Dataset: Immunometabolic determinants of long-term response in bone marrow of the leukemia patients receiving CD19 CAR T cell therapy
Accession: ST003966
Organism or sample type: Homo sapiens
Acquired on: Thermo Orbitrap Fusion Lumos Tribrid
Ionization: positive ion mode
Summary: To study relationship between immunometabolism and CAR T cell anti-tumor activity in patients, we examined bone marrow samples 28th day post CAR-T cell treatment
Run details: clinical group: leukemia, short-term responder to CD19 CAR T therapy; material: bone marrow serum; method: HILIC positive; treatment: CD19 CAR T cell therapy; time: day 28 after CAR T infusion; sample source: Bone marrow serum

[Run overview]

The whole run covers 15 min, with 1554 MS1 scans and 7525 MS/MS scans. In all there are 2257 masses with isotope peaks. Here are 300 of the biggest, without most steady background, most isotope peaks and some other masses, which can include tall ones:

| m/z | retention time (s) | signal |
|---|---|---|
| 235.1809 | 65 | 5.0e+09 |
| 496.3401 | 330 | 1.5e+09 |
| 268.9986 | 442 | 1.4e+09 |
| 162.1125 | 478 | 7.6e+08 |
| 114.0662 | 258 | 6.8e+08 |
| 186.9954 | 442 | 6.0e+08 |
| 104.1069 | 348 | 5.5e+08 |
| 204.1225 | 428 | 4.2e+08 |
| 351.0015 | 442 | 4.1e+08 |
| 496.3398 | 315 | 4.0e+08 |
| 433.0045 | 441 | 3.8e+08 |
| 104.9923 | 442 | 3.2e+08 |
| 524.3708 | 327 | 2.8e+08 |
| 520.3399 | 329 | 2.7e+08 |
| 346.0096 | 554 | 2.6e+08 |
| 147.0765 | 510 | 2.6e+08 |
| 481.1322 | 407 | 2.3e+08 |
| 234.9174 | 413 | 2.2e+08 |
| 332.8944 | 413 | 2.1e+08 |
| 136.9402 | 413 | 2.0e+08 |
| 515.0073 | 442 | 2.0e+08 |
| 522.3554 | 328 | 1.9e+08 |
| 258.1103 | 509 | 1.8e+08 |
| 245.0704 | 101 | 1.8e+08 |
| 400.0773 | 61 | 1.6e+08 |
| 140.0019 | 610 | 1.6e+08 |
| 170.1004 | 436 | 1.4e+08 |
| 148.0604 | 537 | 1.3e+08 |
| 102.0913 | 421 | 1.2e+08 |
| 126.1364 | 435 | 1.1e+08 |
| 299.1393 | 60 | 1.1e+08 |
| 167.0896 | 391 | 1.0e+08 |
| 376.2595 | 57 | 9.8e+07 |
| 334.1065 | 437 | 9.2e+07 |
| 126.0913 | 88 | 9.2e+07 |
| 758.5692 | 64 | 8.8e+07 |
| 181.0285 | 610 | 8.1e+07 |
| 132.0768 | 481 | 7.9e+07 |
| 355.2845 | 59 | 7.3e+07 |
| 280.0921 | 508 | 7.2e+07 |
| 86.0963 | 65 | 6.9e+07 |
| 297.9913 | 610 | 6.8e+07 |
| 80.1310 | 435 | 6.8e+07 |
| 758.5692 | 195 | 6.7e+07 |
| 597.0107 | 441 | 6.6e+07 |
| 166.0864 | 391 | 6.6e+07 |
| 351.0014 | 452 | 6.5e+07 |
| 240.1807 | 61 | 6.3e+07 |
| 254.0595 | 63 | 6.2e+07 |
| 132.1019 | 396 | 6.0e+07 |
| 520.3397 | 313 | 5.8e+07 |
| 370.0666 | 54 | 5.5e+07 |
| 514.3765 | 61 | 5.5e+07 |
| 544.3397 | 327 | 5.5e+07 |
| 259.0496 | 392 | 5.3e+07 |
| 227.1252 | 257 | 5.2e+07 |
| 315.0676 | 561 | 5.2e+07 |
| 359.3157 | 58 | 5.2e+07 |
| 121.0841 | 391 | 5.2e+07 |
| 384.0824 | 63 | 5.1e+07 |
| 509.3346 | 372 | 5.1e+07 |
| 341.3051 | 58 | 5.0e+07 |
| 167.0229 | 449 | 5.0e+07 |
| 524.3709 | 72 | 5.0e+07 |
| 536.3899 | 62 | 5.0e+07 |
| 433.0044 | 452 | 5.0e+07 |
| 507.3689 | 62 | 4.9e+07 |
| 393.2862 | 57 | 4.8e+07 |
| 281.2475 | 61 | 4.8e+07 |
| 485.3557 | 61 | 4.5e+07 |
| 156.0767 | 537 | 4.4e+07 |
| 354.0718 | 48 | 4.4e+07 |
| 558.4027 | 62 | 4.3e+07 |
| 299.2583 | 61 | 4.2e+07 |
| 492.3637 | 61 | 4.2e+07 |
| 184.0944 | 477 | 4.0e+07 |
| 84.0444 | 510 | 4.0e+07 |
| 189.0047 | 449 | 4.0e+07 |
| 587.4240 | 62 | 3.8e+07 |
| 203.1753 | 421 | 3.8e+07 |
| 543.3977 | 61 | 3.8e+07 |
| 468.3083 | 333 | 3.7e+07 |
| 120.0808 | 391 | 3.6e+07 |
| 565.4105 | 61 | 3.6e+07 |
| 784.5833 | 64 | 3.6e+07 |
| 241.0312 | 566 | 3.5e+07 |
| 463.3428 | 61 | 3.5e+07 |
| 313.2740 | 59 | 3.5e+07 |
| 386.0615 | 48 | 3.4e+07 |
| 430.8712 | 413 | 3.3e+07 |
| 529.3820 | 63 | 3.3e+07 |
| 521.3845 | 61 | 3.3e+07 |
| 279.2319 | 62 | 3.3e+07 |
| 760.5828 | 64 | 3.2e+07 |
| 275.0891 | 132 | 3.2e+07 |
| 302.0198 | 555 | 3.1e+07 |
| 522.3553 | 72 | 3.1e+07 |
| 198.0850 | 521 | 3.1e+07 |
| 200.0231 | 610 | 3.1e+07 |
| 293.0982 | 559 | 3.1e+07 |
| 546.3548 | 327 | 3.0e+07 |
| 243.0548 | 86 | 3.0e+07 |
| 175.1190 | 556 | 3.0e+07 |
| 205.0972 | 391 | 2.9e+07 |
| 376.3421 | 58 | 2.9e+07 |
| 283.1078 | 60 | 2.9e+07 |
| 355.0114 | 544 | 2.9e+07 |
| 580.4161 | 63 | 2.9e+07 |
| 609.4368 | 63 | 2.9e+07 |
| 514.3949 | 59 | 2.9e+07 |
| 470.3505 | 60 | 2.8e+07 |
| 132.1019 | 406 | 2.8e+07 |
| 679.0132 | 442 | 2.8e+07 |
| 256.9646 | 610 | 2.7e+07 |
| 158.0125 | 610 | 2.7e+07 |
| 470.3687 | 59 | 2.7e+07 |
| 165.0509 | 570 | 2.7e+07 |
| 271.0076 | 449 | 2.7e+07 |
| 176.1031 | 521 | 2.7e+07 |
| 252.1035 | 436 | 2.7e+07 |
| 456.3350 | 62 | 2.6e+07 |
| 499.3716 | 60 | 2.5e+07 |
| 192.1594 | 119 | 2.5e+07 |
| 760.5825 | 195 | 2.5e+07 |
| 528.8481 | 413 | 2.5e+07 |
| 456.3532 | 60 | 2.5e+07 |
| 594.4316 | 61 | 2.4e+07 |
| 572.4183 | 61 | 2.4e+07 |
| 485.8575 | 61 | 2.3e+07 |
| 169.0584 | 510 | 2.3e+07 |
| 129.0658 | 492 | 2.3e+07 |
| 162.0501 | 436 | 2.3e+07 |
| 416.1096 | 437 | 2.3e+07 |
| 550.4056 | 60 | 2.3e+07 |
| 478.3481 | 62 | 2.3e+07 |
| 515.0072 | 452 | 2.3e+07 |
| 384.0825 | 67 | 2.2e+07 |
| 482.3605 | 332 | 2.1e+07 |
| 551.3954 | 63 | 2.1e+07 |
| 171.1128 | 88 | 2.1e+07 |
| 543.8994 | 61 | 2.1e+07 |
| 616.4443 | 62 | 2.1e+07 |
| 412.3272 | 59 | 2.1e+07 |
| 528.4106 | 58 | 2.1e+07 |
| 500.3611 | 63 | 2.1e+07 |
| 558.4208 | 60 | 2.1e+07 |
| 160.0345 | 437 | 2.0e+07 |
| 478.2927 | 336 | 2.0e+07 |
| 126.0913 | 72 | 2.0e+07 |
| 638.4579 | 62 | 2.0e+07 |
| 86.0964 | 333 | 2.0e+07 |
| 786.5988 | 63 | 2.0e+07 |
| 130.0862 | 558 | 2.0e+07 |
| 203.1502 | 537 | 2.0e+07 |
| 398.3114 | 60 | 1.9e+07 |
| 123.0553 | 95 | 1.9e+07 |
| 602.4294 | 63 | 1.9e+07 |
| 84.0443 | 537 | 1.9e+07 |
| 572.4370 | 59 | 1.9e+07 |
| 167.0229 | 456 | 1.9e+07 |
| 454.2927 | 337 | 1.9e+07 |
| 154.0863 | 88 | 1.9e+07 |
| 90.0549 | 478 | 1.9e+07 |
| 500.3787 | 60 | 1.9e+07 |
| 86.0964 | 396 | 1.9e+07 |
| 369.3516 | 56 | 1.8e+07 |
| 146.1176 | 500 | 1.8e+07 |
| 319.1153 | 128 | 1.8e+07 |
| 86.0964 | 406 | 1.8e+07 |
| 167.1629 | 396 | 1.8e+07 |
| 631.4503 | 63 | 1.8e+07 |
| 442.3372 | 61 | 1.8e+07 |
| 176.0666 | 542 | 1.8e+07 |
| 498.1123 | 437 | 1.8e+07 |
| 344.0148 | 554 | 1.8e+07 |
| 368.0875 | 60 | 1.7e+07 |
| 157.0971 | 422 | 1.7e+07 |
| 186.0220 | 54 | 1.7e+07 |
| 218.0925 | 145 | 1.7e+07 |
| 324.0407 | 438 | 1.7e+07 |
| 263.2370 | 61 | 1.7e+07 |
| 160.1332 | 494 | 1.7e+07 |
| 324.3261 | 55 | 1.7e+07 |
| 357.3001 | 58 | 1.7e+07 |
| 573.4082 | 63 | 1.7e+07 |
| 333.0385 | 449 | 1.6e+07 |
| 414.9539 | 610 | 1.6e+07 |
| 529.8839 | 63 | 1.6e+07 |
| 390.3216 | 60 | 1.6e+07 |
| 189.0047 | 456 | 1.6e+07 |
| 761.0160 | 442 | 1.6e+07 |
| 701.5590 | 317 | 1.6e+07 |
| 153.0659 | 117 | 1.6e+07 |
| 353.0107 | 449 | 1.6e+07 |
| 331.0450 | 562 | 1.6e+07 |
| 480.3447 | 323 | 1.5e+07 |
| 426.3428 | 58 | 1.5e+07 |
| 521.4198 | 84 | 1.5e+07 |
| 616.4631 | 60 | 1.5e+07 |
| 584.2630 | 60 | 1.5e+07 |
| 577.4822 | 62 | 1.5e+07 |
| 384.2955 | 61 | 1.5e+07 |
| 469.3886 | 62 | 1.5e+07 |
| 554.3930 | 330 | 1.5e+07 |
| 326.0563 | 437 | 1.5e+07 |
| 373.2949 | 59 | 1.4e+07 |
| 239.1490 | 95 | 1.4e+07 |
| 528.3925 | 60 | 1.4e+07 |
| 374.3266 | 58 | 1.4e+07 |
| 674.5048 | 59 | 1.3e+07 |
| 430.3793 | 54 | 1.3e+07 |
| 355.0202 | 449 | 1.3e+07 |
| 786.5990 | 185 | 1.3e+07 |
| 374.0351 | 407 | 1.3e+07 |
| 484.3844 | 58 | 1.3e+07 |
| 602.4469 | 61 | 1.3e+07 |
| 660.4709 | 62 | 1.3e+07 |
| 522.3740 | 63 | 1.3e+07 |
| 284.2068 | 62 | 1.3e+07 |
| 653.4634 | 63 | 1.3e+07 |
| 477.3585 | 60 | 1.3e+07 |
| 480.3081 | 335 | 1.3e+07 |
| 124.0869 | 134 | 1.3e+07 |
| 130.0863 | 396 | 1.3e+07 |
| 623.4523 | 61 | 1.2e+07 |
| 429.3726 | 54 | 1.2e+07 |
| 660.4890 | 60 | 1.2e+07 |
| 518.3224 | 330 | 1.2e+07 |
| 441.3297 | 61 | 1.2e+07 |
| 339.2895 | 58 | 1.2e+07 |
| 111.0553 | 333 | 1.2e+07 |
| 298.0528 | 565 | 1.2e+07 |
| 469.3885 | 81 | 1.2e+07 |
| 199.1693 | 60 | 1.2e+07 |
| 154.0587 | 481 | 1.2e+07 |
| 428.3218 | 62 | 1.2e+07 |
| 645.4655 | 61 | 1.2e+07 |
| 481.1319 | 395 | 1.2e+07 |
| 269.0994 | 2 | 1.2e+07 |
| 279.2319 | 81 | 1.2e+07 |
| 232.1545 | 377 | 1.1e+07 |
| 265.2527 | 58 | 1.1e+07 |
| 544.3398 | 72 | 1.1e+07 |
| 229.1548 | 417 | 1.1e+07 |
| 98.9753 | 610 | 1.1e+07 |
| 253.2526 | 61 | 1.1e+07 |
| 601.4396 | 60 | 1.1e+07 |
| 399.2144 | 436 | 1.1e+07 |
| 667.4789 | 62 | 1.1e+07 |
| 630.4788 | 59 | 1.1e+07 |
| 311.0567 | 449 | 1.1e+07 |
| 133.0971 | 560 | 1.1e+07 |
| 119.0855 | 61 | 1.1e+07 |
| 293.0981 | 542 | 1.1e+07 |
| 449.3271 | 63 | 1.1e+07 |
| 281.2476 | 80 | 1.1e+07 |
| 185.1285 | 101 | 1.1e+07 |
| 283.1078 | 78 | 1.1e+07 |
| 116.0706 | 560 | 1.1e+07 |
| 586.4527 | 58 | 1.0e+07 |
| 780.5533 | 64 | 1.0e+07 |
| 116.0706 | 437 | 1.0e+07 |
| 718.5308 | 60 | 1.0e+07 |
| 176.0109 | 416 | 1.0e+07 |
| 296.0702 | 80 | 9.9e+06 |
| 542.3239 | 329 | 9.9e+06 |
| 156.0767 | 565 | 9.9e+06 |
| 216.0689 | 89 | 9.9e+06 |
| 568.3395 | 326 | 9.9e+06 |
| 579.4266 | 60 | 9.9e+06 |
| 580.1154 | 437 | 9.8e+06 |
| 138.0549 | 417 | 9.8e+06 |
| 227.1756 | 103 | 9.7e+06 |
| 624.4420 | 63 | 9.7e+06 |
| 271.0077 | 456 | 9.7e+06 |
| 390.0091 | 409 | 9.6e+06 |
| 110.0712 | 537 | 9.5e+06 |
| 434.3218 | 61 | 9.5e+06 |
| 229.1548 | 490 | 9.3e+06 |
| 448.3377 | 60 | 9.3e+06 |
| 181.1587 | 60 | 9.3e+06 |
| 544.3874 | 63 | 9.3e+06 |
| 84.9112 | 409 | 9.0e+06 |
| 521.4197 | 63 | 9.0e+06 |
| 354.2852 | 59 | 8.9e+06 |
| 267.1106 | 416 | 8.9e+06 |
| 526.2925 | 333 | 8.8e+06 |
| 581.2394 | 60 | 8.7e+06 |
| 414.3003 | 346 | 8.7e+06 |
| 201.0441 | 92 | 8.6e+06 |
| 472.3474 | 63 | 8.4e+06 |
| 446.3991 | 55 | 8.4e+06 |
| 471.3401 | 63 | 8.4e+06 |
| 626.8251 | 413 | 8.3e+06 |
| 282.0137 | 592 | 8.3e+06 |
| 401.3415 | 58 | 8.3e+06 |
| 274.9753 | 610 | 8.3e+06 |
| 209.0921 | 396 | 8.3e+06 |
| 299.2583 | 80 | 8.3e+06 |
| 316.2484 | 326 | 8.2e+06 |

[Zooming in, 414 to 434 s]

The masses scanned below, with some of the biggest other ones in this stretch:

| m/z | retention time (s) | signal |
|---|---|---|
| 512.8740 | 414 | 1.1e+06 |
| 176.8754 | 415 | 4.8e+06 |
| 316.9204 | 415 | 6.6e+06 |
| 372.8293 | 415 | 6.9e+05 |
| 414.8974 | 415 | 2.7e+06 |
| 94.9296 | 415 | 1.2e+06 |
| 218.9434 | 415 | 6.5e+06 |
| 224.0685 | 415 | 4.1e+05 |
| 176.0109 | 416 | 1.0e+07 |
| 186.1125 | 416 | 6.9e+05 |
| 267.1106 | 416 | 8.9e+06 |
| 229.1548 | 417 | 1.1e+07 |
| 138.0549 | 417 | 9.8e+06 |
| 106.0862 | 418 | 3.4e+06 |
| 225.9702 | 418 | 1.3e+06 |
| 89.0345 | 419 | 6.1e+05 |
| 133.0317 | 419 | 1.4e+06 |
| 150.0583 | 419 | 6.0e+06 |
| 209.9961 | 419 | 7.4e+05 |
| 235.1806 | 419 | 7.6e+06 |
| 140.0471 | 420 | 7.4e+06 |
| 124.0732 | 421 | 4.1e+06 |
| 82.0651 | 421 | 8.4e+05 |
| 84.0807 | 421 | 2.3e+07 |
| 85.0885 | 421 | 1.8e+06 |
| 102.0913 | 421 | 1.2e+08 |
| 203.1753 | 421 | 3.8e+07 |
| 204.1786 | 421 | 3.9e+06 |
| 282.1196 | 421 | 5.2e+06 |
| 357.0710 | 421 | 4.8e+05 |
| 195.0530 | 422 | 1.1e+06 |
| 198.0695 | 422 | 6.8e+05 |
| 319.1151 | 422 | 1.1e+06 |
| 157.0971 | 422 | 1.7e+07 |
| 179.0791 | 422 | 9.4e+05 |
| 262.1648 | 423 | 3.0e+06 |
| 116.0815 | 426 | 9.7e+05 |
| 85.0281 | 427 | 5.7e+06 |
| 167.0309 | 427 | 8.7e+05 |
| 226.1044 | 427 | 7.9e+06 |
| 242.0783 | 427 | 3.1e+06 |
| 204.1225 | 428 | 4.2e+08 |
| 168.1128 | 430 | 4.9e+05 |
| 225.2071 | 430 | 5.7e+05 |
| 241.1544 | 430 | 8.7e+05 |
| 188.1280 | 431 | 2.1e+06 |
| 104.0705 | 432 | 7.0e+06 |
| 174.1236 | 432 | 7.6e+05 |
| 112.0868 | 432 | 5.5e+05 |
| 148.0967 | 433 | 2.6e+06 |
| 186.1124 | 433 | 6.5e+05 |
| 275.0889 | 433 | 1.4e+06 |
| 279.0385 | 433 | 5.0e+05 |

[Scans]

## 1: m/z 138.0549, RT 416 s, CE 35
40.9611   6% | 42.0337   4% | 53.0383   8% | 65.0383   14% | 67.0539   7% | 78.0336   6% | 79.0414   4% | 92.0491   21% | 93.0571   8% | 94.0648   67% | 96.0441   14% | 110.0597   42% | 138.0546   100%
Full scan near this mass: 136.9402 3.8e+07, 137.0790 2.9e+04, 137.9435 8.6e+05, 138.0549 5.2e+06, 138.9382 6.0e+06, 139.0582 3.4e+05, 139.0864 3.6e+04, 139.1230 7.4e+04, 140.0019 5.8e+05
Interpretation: Composition C7H8NO2+; not identified further. Likely class: Pyridines and derivatives.
Annotated peaks: m/z 42.0337 C2H4N+; m/z 53.0383 C4H5+; m/z 65.0383 C5H5+; m/z 67.0539 C5H7+; m/z 78.0336 C5H4N+; m/z 92.0491 C6H6N+; m/z 93.0571 C6H7N+•; m/z 94.0648 C6H8N+; m/z 96.0441 C5H6NO+; m/z 110.0597 C6H8NO+; m/z 138.0546 precursor

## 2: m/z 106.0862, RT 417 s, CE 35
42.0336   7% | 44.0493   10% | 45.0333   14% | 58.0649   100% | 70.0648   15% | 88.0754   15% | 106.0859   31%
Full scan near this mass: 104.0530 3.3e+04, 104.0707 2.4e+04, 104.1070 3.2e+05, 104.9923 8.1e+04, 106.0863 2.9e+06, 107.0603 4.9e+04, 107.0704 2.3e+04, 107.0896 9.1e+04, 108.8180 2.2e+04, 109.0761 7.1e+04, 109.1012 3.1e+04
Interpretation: Likely Diethanolamine, OCCNCCO (C4H11NO2, [M+H]+).
Annotated peaks: m/z 42.0336 C2H4N+; m/z 44.0493 C2H6N+; m/z 45.0333 C2H5O+; m/z 58.0649 C3H8N+; m/z 70.0648 C4H8N+; m/z 88.0754 C4H10NO+; m/z 106.0859 precursor
Candidates for C4H11NO2 [M+H]+, with the chance of each: Diethanolamine, OCCNCCO (0.76); other (0.24)

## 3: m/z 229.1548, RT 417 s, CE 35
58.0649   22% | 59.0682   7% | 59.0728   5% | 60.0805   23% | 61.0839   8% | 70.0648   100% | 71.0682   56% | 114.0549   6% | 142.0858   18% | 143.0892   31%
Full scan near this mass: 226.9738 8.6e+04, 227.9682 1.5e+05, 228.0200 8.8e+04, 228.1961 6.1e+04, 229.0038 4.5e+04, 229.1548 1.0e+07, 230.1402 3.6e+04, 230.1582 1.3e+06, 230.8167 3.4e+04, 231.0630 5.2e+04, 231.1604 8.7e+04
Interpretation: Composition C11H21N2O3+; not identified further. Likely class: Carboxylic acids and derivatives.
Annotated peaks: m/z 58.0649 C3H8N+; m/z 60.0805 C3H10N+; m/z 70.0648 C4H8N+; m/z 114.0549 C5H8NO2+; m/z 142.0858 C7H12NO2+
Candidates for C11H20N2O3 [M]+, with the chance of each: Tmap, CC(C(=O)N1CCCC1C(=O)[O-])[N+](C)(C)C (0.50); other (0.50)

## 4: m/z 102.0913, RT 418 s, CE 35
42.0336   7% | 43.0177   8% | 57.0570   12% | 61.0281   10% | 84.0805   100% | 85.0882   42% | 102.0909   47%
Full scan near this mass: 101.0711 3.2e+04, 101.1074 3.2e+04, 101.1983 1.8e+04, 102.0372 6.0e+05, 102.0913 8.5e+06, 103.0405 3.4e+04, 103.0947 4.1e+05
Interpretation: Composition C5H12NO+; not identified further.
Annotated peaks: m/z 42.0336 C2H4N+; m/z 43.0177 C2H3O+; m/z 84.0805 C5H10N+; m/z 102.0909 precursor

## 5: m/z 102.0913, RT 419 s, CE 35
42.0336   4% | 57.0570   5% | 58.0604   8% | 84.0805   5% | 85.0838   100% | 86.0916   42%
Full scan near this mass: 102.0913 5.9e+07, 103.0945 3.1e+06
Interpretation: Composition C5H12NO+; not identified further. Possibly formed in the source. Some main peaks are unassigned, so the spectrum may be mixed.

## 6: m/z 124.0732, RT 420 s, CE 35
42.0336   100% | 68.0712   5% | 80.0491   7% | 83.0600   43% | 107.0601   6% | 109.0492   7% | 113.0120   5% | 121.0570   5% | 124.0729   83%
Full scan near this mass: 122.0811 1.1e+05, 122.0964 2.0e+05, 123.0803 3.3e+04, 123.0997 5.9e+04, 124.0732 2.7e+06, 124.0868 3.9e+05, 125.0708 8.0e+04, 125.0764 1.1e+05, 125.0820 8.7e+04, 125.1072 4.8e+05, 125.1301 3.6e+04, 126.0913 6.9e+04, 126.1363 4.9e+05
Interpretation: Appears at about the same time as scan 4, and together they fit one molecule, C5H11NO, as [M+H]+ there and [M+Na]+ here. So this ion is probably C5H11NNaO+.
Annotated peaks: m/z 42.0336 C2H4N+; m/z 124.0729 precursor

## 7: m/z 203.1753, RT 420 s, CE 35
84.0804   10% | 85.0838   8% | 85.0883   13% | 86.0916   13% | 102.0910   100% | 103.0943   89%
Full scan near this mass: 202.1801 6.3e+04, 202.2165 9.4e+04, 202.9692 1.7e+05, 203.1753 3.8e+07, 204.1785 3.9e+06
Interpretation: Appears at about the same time as scan 6, and together they fit one molecule, C5H11NO, as [M+Na]+ there and [2M+H]+ here. That would make the ion C10H23N2O2+.
Annotated peaks: m/z 84.0804 C5H10N+; m/z 102.0910 C5H12NO+

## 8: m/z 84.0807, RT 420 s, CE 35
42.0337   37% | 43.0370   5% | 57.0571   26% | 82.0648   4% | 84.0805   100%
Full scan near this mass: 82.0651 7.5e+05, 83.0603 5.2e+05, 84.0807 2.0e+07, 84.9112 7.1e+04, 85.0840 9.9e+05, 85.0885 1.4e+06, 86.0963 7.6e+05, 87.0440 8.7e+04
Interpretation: Appears at about the same time as scan 4, and together they fit one molecule, C5H11NO, as [M+H]+ there and [M+H-H2O]+ here. That would make the ion C5H10N+.
Annotated peaks: m/z 42.0337 C2H4N+; m/z 84.0805 precursor

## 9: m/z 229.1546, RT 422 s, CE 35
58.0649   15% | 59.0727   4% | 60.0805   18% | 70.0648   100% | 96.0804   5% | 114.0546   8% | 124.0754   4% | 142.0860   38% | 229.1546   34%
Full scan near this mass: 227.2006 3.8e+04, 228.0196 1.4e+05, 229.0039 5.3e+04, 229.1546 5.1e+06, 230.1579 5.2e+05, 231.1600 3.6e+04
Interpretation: Composition C11H21N2O3+; not identified further. Likely class: Carboxylic acids and derivatives.
Annotated peaks: m/z 58.0649 C3H8N+; m/z 60.0805 C3H10N+; m/z 70.0648 C4H8N+; m/z 96.0804 C6H10N+; m/z 114.0546 C5H8NO2+; m/z 124.0754 C7H10NO+; m/z 142.0860 C7H12NO2+; m/z 229.1546 precursor

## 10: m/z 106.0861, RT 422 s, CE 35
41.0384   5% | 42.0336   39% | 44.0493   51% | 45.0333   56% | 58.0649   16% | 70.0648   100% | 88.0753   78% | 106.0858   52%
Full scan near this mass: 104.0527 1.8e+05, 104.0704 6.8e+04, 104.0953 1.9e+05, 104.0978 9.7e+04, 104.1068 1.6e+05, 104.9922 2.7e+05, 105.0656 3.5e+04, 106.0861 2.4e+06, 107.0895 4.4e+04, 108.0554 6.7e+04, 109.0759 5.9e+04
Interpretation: Putatively Diethanolamine (C4H11NO2, [M+H]+): OCCNCCO. (Organic nitrogen compounds / Organonitrogen compounds).
Annotated peaks: m/z 41.0384 C3H5+; m/z 42.0336 C2H4N+; m/z 44.0493 C2H6N+; m/z 45.0333 C2H5O+; m/z 70.0648 C4H8N+; m/z 88.0753 C4H10NO+; m/z 106.0858 precursor

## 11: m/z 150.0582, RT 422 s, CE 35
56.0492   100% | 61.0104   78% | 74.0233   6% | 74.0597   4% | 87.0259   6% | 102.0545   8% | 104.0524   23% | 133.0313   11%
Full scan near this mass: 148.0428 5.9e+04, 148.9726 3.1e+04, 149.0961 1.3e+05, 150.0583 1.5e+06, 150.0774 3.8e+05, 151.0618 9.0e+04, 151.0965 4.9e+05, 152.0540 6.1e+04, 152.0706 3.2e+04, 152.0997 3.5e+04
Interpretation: Methionine, C5H11NO2S, [M+H]+, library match (level 2). SMILES NC(CCSC)C(=O)O.
Annotated peaks: m/z 56.0492 C3H6N+; m/z 61.0104 C2H5S+; m/z 74.0233 C2H4NO2+; m/z 74.0597 C3H8NO+; m/z 87.0259 C4H7S+; m/z 102.0545 C4H8NO2+; m/z 104.0524 C4H10NS+; m/z 133.0313 C5H9O2S+

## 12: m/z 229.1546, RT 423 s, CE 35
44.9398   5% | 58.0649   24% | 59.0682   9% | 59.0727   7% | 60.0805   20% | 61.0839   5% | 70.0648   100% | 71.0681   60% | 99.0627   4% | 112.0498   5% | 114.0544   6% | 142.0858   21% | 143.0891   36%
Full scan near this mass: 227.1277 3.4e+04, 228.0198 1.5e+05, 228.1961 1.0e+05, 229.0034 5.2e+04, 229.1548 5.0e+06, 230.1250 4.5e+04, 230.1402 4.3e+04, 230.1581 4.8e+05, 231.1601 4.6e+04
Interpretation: Tentatively Tmap, CC(C(=O)N1CCCC1C(=O)[O-])[N+](C)(C)C or a related isomer (C11H21N2O3, [M]+). Likely class: Carboxylic acids and derivatives.
Annotated peaks: m/z 58.0649 C3H8N+; m/z 60.0805 C3H10N+; m/z 70.0648 C4H8N+; m/z 114.0544 C5H8NO2+; m/z 142.0858 C7H12NO2+
Candidates for C11H20N2O3 [M]+, with the chance of each: Tmap, CC(C(=O)N1CCCC1C(=O)[O-])[N+](C)(C)C (0.50); other (0.50)

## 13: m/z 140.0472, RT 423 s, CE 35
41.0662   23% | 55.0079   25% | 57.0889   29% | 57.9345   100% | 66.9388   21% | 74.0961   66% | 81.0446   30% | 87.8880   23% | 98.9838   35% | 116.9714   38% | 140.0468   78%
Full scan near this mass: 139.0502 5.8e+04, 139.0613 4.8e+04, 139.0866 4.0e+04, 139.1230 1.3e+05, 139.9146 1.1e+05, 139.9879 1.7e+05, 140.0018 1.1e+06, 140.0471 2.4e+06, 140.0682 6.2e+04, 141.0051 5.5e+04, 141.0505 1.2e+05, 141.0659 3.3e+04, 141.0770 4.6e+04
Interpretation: Comes out with scan 6, and together they fit one molecule, C5H11NO, as [M+Na]+ there and [M+K]+ here. The ion is then C5H11KNO+.

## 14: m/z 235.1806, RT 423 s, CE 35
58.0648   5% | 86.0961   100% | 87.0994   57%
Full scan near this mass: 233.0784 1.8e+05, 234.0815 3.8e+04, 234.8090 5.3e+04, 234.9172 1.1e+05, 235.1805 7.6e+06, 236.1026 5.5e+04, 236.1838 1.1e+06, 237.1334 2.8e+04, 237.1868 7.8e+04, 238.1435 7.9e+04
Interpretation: Ion C14H23N2O+, likely [M+H]+ of C14H22N2O; structure open.
Annotated peaks: m/z 58.0648 C3H8N+; m/z 86.0961 C5H12N+

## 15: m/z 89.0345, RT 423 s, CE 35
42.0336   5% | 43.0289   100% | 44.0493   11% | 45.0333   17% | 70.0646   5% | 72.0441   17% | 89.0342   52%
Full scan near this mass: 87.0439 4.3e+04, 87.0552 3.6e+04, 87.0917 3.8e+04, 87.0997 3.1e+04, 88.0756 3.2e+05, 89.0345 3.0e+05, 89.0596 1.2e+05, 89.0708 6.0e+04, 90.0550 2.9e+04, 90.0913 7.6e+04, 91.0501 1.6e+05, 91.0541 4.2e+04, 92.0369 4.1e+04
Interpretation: Ion C2H5N2O2+, likely [M+H]+ of C2H4N2O2; structure open. Likely class: Carboxylic acids and derivatives.

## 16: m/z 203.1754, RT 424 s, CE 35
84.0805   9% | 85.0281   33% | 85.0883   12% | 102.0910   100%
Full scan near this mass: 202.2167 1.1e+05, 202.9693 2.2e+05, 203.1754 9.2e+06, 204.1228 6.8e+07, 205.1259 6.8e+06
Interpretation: Comes out with scan 6, and the two masses fit one molecule, C5H11NO, as [M+Na]+ there and [2M+H]+ here. The ion is then C10H23N2O2+.
Annotated peaks: m/z 84.0805 C5H10N+; m/z 85.0281 C4H5O2+; m/z 102.0910 C5H12NO+

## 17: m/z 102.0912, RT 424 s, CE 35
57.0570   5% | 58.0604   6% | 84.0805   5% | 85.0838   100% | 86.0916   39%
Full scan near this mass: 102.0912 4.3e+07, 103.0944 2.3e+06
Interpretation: Elutes with scan 6, and the two masses fit one molecule, C5H11NO, as [M+Na]+ there and [M+H]+ here. That would make the ion C5H12NO+.

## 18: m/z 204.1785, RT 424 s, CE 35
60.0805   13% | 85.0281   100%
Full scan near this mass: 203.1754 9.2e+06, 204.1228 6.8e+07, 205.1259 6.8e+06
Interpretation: Composition C10H23N2O2+; not identified further. What was isolated is the M+1 isotope of that ion. The spectrum may be mixed.

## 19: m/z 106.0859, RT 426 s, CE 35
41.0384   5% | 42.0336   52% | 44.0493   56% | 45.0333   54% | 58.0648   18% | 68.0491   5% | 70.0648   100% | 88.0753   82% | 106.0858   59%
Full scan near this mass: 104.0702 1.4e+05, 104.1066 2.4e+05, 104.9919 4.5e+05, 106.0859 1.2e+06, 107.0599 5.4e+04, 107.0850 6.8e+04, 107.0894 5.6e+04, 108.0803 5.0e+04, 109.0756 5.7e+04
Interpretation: Putatively Diethanolamine (C4H11NO2, [M+H]+): C(O)CNCCO. Class: Organic nitrogen compounds / Organonitrogen compounds.
Annotated peaks: m/z 41.0384 C3H5+; m/z 42.0336 C2H4N+; m/z 44.0493 C2H6N+; m/z 45.0333 C2H5O+; m/z 70.0648 C4H8N+; m/z 88.0753 C4H10NO+; m/z 106.0858 precursor

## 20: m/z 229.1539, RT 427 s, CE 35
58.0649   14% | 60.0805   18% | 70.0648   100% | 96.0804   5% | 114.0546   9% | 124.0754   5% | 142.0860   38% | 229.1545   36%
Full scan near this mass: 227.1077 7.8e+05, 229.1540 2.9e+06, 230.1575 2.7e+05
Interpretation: Composition C11H21N2O3+; not identified further. Likely class: Carboxylic acids and derivatives.
Annotated peaks: m/z 58.0649 C3H8N+; m/z 60.0805 C3H10N+; m/z 70.0648 C4H8N+; m/z 96.0804 C6H10N+; m/z 114.0546 C5H8NO2+; m/z 124.0754 C7H10NO+; m/z 142.0860 C7H12NO2+; m/z 229.1545 precursor

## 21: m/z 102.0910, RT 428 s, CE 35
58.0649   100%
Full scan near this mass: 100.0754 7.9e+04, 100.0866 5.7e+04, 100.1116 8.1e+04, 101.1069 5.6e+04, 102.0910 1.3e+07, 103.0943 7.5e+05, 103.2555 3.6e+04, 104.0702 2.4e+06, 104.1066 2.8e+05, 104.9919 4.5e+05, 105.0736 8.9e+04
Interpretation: Comes out with scan 6, and the two masses fit one molecule, C5H11NO, as [M+Na]+ there and [M+H]+ here. That would make the ion C5H12NO+.
Annotated peaks: m/z 58.0649 C3H8N+

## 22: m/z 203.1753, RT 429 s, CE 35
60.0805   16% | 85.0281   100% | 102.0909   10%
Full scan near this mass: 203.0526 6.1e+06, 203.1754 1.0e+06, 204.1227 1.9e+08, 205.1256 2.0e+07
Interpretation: Appears at about the same time as scan 6, and together they fit one molecule, C5H11NO, as [M+Na]+ there and [2M+H]+ here. The ion is then C10H23N2O2+.
Annotated peaks: m/z 60.0805 C3H10N+; m/z 85.0281 C4H5O2+; m/z 102.0909 C5H12NO+

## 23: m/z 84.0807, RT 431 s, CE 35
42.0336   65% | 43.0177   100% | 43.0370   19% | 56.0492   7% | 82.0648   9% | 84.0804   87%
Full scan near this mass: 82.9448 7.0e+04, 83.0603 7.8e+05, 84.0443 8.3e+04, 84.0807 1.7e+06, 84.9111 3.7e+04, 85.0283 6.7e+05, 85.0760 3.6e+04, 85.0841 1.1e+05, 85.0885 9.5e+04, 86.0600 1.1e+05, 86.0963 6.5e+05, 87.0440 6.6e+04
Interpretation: This mass peaks at the same time as that of scan 4, and together they fit one molecule, C5H11NO, as [M+H]+ there and [M+H-H2O]+ here. That would make the ion C5H10N+.

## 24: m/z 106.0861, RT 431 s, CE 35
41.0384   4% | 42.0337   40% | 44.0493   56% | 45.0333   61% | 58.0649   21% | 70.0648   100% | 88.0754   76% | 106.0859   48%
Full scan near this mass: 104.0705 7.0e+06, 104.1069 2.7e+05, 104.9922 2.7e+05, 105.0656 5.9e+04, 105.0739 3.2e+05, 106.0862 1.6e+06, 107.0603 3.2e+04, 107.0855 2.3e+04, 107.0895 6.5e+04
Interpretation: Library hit: Diethanolamine; C4H11NO2; [M+H]+; OCCNCCO. Class: Organic nitrogen compounds > Organonitrogen compounds.
Annotated peaks: m/z 41.0384 C3H5+; m/z 42.0337 C2H4N+; m/z 44.0493 C2H6N+; m/z 45.0333 C2H5O+; m/z 70.0648 C4H8N+; m/z 88.0754 C4H10NO+; m/z 106.0859 precursor

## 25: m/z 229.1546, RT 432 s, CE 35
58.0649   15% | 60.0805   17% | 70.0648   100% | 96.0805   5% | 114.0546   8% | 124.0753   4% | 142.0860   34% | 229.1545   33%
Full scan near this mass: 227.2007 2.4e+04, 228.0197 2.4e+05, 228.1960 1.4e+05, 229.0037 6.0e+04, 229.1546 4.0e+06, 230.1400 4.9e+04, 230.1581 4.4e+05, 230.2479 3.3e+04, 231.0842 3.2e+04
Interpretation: Composition C11H21N2O3+; not identified further.
Annotated peaks: m/z 58.0649 C3H8N+; m/z 60.0805 C3H10N+; m/z 70.0648 C4H8N+; m/z 96.0805 C6H10N+; m/z 114.0546 C5H8NO2+; m/z 124.0753 C7H10NO+; m/z 142.0860 C7H12NO2+; m/z 229.1545 precursor

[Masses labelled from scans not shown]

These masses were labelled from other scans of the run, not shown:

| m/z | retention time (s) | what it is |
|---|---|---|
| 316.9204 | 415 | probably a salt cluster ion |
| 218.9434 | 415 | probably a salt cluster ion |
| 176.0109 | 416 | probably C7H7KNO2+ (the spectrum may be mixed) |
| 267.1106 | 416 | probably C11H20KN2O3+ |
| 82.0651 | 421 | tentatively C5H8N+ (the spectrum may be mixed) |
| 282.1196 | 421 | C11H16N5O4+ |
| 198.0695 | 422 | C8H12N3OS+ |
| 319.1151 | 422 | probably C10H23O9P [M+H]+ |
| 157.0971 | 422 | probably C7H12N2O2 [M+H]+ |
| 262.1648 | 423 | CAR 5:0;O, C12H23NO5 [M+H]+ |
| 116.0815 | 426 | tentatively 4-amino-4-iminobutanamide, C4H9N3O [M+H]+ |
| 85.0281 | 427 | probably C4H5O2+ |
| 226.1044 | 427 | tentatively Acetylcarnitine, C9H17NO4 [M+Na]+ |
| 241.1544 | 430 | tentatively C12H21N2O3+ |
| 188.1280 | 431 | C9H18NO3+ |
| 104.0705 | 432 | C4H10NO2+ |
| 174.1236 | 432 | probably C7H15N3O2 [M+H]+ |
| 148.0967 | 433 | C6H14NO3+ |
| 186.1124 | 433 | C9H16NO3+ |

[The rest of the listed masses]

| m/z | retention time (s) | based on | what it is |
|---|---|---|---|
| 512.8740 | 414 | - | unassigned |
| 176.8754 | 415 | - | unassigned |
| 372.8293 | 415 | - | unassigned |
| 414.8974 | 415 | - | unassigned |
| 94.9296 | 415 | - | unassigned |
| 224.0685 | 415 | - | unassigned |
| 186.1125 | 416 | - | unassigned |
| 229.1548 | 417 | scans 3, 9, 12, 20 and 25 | tentatively Tmap or an isomer, C11H21N2O3 [M]+ |
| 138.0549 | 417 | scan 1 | C7H8NO2+ |
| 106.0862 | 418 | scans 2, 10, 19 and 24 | likely Diethanolamine, C4H11NO2 [M+H]+, usually a lab contaminant |
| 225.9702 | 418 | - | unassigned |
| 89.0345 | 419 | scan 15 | probably C2H4N2O2 [M+H]+ |
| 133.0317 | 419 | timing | probably [M+H-NH3]+ of the molecule that gives 150.0583 (putatively Methionine) |
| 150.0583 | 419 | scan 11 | putatively Methionine, C5H11NO2S [M+H]+ |
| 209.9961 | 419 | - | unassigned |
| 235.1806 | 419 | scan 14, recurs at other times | probably C14H22N2O [M+H]+ (perhaps background, or a peak's tail) |
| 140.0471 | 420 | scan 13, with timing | probably [M+K]+ of the molecule that gives 124.0732 (C5H11NO) |
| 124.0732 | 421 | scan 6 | probably C5H11NO [M+Na]+ |
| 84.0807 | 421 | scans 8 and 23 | C5H10N+ |
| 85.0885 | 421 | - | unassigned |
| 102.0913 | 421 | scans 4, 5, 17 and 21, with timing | probably [M+H]+ of the molecule that gives 124.0732 (C5H11NO) |
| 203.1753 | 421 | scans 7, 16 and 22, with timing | probably [2M+H]+ of the molecule that gives 124.0732 (C5H11NO) |
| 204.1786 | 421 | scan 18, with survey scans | probably an isotope peak of 203.1753 |
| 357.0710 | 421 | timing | probably [M+K]+ of the molecule that gives 319.1151 (C10H23O9P) |
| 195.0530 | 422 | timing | probably [M+K]+ of the molecule that gives 157.0971 (C7H12N2O2) |
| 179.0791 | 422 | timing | probably [M+Na]+ of the molecule that gives 157.0971 (C7H12N2O2) |
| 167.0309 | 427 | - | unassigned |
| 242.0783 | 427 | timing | probably [M+K]+ of the molecule that gives 226.1044 (tentatively Acetylcarnitine) |
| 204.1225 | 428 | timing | probably [M+H]+ of the molecule that gives 226.1044 (tentatively Acetylcarnitine) |
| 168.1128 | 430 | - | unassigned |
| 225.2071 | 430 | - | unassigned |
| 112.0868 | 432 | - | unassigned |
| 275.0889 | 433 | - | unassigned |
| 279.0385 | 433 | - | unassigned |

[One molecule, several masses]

- At 419 s, 2 masses probably come from one molecule, putatively Methionine (C5H11NO2S): 150.0583 [M+H]+ and 133.0317 [M+H-NH3]+.
- At 421 s, 4 masses probably come from one molecule, C5H11NO: 124.0732 [M+Na]+, 102.0913 [M+H]+, 140.0471 [M+K]+ and 203.1753 [2M+H]+.
- At 422 s, 2 masses probably come from one molecule, C10H23O9P: 319.1151 [M+H]+ and 357.0710 [M+K]+.
- At 422 s, 3 masses probably come from one molecule, C7H12N2O2: 157.0971 [M+H]+, 179.0791 [M+Na]+ and 195.0530 [M+K]+.
- At 427 s, 3 masses probably come from one molecule, tentatively Acetylcarnitine (C9H17NO4): 226.1044 [M+Na]+, 204.1225 [M+H]+ and 242.0783 [M+K]+.